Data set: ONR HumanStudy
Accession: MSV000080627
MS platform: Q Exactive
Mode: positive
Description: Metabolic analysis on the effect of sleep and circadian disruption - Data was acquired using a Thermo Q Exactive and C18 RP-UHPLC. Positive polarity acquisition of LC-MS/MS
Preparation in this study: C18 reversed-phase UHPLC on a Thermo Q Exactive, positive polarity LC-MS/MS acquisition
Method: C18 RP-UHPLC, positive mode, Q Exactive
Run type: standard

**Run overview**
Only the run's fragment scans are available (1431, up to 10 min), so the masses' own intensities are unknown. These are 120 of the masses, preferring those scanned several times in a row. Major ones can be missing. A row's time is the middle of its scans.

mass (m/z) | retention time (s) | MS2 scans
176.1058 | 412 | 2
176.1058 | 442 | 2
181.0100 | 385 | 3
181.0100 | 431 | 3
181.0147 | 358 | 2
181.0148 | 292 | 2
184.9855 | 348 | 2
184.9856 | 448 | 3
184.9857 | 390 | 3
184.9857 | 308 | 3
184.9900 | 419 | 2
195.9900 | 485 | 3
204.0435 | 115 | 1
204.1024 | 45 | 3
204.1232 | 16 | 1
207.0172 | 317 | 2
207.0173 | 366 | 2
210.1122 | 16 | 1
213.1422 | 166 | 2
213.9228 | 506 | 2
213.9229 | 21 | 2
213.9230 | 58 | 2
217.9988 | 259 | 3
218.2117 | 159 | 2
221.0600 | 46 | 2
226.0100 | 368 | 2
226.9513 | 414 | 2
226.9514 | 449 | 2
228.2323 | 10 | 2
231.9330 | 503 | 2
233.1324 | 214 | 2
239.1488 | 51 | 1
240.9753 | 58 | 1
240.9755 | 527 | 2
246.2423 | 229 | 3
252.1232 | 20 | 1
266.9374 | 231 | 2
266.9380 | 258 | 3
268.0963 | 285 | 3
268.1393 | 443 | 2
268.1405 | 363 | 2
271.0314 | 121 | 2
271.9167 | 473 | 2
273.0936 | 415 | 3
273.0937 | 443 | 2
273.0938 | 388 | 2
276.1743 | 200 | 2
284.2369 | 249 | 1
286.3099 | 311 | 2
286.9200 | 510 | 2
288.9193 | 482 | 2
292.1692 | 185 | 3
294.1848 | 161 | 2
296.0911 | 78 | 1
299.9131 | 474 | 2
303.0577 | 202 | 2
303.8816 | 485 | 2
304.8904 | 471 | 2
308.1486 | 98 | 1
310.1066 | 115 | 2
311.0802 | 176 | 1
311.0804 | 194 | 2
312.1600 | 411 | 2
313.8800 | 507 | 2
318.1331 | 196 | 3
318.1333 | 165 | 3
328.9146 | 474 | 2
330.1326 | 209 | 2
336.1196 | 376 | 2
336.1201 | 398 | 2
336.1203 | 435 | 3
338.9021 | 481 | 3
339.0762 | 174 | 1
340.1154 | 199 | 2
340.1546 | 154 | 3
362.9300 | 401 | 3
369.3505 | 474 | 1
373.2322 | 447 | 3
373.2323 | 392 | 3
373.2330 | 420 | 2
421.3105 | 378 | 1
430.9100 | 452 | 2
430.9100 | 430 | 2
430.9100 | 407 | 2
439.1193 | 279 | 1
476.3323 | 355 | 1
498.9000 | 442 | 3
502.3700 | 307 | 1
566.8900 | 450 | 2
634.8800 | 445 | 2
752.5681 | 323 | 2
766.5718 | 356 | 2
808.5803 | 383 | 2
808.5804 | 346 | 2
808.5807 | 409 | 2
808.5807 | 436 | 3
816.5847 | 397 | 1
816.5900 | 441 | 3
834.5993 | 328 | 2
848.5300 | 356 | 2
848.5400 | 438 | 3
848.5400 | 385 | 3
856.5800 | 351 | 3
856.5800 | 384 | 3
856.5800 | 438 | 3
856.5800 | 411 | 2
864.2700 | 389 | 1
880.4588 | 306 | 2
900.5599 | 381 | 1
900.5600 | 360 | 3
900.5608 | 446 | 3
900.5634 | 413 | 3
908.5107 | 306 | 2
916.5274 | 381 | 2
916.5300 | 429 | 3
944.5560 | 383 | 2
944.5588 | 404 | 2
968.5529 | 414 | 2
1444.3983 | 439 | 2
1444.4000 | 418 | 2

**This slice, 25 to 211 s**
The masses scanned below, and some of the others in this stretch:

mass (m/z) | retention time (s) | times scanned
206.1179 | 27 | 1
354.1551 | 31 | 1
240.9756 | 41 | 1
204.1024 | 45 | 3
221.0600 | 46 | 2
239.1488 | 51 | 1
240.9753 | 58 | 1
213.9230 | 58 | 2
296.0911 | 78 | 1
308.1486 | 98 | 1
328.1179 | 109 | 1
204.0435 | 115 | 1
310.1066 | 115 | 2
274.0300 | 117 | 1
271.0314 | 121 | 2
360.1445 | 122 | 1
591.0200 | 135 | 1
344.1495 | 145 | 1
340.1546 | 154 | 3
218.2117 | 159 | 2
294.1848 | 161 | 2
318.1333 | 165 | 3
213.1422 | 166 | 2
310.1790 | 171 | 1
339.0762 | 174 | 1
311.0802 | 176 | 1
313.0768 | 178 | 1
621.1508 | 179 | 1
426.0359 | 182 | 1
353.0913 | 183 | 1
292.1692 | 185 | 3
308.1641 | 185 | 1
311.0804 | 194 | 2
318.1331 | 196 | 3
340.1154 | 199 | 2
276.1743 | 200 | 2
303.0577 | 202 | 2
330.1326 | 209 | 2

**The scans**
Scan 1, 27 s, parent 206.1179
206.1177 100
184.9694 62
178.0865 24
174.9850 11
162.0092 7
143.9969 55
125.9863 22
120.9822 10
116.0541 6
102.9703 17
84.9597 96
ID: Reads as calcium adduct ion (CaC6H20N3O2+). (p = 0.58)

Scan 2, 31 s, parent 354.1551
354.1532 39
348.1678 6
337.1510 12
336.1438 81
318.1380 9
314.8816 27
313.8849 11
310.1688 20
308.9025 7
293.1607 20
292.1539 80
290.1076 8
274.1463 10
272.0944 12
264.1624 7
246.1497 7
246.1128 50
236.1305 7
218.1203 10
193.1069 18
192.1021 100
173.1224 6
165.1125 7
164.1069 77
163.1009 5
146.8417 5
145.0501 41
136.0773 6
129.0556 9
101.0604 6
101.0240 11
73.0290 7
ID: C17H24NO7+; most likely C17H23NO7 as [M+H]+. No structure assigned. (p = 0.96).
Peak assignments:
  73.0290: C3H5O2+
  101.0240: C4H5O3+
  101.0604: C5H9O2+
  145.0501: C6H9O4+
  164.1069: C10H14NO+ loss of C7H10O6
  192.1021: C11H14NO2+ loss of C6H10O5
  246.1128: C14H16NO3+ loss of C3H8O4
  246.1497: C15H20NO2+ loss of C2H4O5
  292.1539: C16H22NO4+ loss of CH2O3
  293.1607: C16H23NO4+•
  336.1438: C17H22NO6+ loss of H2O
  337.1510: C17H23NO6+•
  354.1532: C17H24NO7+ (precursor)

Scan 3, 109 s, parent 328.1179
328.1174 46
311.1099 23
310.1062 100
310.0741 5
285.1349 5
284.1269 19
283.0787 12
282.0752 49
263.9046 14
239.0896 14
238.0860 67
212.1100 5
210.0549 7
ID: C18H18NO5+; most likely C18H17NO5 as [M+H]+. No structure assigned. (p = 0.97).
Peak assignments:
  210.0549: C13H8NO2+ loss of C5H10O3
  238.0860: C15H12NO2+ loss of C3H6O3
  282.0752: C16H12NO4+ loss of C2H6O
  284.1269: C17H18NO3+ loss of CO2
  310.1062: C18H16NO4+ loss of H2O
  328.1174: C18H18NO5+ (precursor)

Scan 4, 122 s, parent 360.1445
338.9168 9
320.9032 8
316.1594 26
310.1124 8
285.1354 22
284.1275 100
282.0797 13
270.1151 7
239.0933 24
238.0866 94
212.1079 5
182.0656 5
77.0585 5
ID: C19H22NO6+; most likely C19H21NO6 as [M+H]+. No structure assigned. (p = 0.96).
Peak assignments:
  182.0656: C5H12NO6+ loss of C14H10
  212.1079: C14H14NO+ loss of C5H8O5
  238.0866: C15H12NO2+ loss of C4H10O4
  239.0933: C15H13NO2+•
  284.1275: C17H18NO3+ loss of C2H4O3
  285.1354: C17H19NO3+•

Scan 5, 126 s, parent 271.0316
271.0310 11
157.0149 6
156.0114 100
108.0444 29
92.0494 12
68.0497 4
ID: [M+H]+, C9H10N4O2S2, s1c(C)nnc1NS(=O)(=O)c1ccc(N)cc1, sulfamethizole [level 2]. Belongs to Benzenoids > Benzene and substituted derivatives.
Peak assignments:
  92.0494: C6H6N+ loss of C3H5N3O2S2
  108.0444: C6H6NO+ loss of C3H5N3OS2
  156.0114: C6H6NO2S+ loss of C3H5N3S
  271.0310: C9H11N4O2S2+ (precursor)

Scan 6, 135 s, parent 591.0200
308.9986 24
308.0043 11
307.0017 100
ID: Composition C20H18Cl2N8NaO4S2+; not identified further. (p = 0.97) Likely class: Benzene and substituted derivatives.

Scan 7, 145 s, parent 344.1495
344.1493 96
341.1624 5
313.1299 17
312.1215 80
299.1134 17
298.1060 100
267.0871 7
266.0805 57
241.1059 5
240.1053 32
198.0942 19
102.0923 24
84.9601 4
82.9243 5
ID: C19H22NO5+; most likely C19H21NO5 as [M+H]+. No structure assigned. (p = 0.91).
Peak assignments:
  102.0923: C5H12NO+
  266.0805: C16H12NO3+
  298.1060: C17H16NO4+ loss of C2H6O
  299.1134: C17H17NO4+•
  312.1215: C18H18NO4+ loss of CH4O
  313.1299: C18H19NO4+•
  344.1493: C19H22NO5+ (precursor)

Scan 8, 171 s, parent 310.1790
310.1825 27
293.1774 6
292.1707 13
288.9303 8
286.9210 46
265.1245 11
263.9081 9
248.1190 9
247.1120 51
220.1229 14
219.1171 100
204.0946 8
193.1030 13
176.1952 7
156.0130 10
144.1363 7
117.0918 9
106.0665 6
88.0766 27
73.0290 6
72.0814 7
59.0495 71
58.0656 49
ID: Ion formula probably C20H24NO2+. (p = 0.77).
Peak assignments:
  58.0656: C3H8N+
  59.0495: C3H7O+
  72.0814: C4H10N+
  73.0290: C3H5O2+
  88.0766: C4H10NO+
  117.0918: C6H13O2+ loss of C14H11N
  219.1171: C17H15+ loss of C3H9NO2
  247.1120: C18H15O+
  292.1707: C20H22NO+ loss of H2O
  310.1825: C20H24NO2+ (precursor)

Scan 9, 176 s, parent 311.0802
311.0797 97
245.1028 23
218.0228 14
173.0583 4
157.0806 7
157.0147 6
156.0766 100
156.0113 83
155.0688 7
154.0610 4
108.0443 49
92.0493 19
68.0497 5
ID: [M+H]+ of Sulfadimethoxine (C12H14N4O4S); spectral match. COc1cc(NS(=O)(=O)c2ccc(N)cc2)nc(OC)n1 The isomer Sulfadoxine (COc1ncnc(NS(=O)(=O)c2ccc(N)cc2)c1OC) fits about as well. Class: Benzenoids > Benzene and substituted derivatives.
Peak assignments:
  92.0493: C6H6N+
  108.0443: C6H6NO+
  154.0610: C6H8N3O2+ loss of C6H7NO2S
  156.0113: C6H6NO2S+ loss of C6H9N3O2
  156.0766: C6H10N3O2+ loss of C6H5NO2S
  218.0228: C6H8N3O4S+ loss of C6H7N
  245.1028: C12H13N4O2+ loss of H2O2S
  311.0797: C12H15N4O4S+ (precursor)

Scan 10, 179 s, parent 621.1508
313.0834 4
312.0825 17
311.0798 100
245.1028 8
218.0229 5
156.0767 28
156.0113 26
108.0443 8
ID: Comes out with scan 9, and the two masses fit one molecule, C12H14N4O4S, as [M+H]+ there and [2M+H]+ here. So this ion is probably C24H29N8O8S2+.
Peak assignments:
  108.0443: C6H6NO+
  156.0113: C6H6NO2S+
  156.0767: C6H10N3O2+

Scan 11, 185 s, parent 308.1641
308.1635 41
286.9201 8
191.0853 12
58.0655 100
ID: Composition C20H22NO2+; not identified further. (p = 0.96).
Peak assignments:
  58.0655: C3H8N+
  191.0853: C15H11+ loss of C5H11NO2
  308.1635: C20H22NO2+ (precursor)

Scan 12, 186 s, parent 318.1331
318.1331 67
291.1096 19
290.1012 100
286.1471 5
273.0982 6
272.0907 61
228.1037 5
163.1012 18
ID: C17H20NO5+; most likely C17H19NO5 as [M+H]+. No structure assigned. (p = 0.88).
Peak assignments:
  272.0907: C15H14NO4+ loss of C2H6O
  290.1012: C15H16NO5+ loss of C2H4
  291.1096: C15H17NO5+•
  318.1331: C17H20NO5+ (precursor)

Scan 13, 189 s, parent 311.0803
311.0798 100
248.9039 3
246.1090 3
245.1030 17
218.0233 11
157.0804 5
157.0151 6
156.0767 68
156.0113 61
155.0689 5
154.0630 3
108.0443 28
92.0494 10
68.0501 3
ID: Neutral formula C12H14N4O4S ([M+H]+); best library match Sulfadimethoxine, SMILES COc1cc(NS(=O)(=O)c2ccc(N)cc2)nc(OC)n1. Could also be Sulfadoxine (COc1ncnc(NS(=O)(=O)c2ccc(N)cc2)c1OC). Compound class: Benzene and substituted derivatives.
Peak assignments:
  92.0494: C6H6N+
  108.0443: C6H6NO+
  156.0113: C6H6NO2S+ loss of C6H9N3O2
  156.0767: C6H10N3O2+ loss of C6H5NO2S
  218.0233: C6H8N3O4S+ loss of C6H7N
  245.1030: C12H13N4O2+ loss of H2O2S
  311.0798: C12H15N4O4S+ (precursor)

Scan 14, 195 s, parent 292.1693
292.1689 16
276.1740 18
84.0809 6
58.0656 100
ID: C20H22NO+; most likely C20H21NO as [M+H]+. No structure assigned. (p = 0.83).
Structure candidates for C20H21NO [M+H]+, most likely first:
  Cotriptyline, CN(C)CC(=O)C=C1c2ccccc2CCc2ccccc21 (29%)
  something else (71%)
Peak assignments:
  58.0656: C3H8N+
  84.0809: C5H10N+
  292.1689: C20H22NO+ (precursor)

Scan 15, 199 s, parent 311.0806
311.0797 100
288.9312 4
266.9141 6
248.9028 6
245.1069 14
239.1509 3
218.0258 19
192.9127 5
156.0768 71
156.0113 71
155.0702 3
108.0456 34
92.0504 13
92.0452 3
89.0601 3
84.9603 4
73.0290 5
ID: [M+H]+, C12H14N4O4S, COc1cc(NS(=O)(=O)c2ccc(N)cc2)nc(OC)n1, Sulfadimethoxine [level 2] Ambiguous: Sulfadoxine (COc1ncnc(NS(=O)(=O)c2ccc(N)cc2)c1OC) fits too. (Benzenoids > Benzene and substituted derivatives).
Peak assignments:
  156.0113: C6H6NO2S+ loss of C6H9N3O2
  156.0768: C6H10N3O2+ loss of C6H5NO2S
  311.0797: C12H15N4O4S+ (precursor)

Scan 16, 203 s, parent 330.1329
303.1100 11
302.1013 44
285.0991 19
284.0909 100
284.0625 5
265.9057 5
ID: C18H20NO5+; most likely C18H19NO5 as [M+H]+. No structure assigned. (p = 0.98).
Peak assignments:
  284.0909: C16H14NO4+ loss of C2H6O
  285.0991: C16H15NO4+•
  302.1013: C16H16NO5+ loss of C2H4
  303.1100: C16H17NO5+•

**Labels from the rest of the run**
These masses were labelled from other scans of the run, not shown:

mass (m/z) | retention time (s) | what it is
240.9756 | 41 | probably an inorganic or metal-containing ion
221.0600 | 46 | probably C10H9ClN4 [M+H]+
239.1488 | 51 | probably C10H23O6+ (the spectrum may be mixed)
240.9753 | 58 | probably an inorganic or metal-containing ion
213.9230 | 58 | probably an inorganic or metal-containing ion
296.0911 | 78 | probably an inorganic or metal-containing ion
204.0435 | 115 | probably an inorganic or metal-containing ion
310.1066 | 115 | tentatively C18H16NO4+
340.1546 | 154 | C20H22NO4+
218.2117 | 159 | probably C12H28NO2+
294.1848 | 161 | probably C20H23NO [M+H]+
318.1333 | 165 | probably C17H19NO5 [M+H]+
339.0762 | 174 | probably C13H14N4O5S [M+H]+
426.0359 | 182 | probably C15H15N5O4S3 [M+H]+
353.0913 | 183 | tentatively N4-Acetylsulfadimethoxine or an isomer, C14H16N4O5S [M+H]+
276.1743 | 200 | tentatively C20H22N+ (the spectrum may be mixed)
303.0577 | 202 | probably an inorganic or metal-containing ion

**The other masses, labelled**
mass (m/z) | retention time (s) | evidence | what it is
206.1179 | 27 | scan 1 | probably a calcium adduct ion
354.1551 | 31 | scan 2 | probably C17H23NO7 [M+H]+
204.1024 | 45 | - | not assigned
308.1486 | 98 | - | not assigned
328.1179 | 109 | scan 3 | probably C18H17NO5 [M+H]+
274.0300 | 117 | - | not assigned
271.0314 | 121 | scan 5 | putatively sulfamethizole, C9H10N4O2S2 [M+H]+, often an added standard
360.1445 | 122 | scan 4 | probably C19H21NO6 [M+H]+
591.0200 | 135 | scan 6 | C20H18Cl2N8NaO4S2+
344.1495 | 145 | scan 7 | probably C19H21NO5 [M+H]+
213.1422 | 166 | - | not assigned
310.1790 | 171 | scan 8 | tentatively C20H24NO2+
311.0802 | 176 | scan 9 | putatively Sulfadimethoxine or an isomer, C12H14N4O4S [M+H]+, often an added standard
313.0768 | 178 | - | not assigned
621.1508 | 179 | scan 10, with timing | probably [2M+H]+ of the molecule that gives 311.0802 (putatively Sulfadimethoxine or an isomer), often an added standard
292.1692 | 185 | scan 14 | probably C20H21NO [M+H]+
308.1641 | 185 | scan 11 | C20H22NO2+
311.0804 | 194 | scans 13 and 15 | putatively Sulfadimethoxine or an isomer, C12H14N4O4S [M+H]+, often an added standard
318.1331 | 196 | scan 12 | probably C17H19NO5 [M+H]+
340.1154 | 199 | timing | probably [M+Na]+ of the molecule that gives 318.1331 (C17H19NO5)
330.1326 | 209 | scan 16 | probably C18H19NO5 [M+H]+

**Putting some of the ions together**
- At 176 s, 2 masses probably come from one molecule, putatively Sulfadimethoxine or an isomer (C12H14N4O4S), often an added standard: 311.0802 [M+H]+ and 621.1508 [2M+H]+.
- At 196 s, 2 masses probably come from one molecule, C17H19NO5: 318.1331 [M+H]+ and 340.1154 [M+Na]+.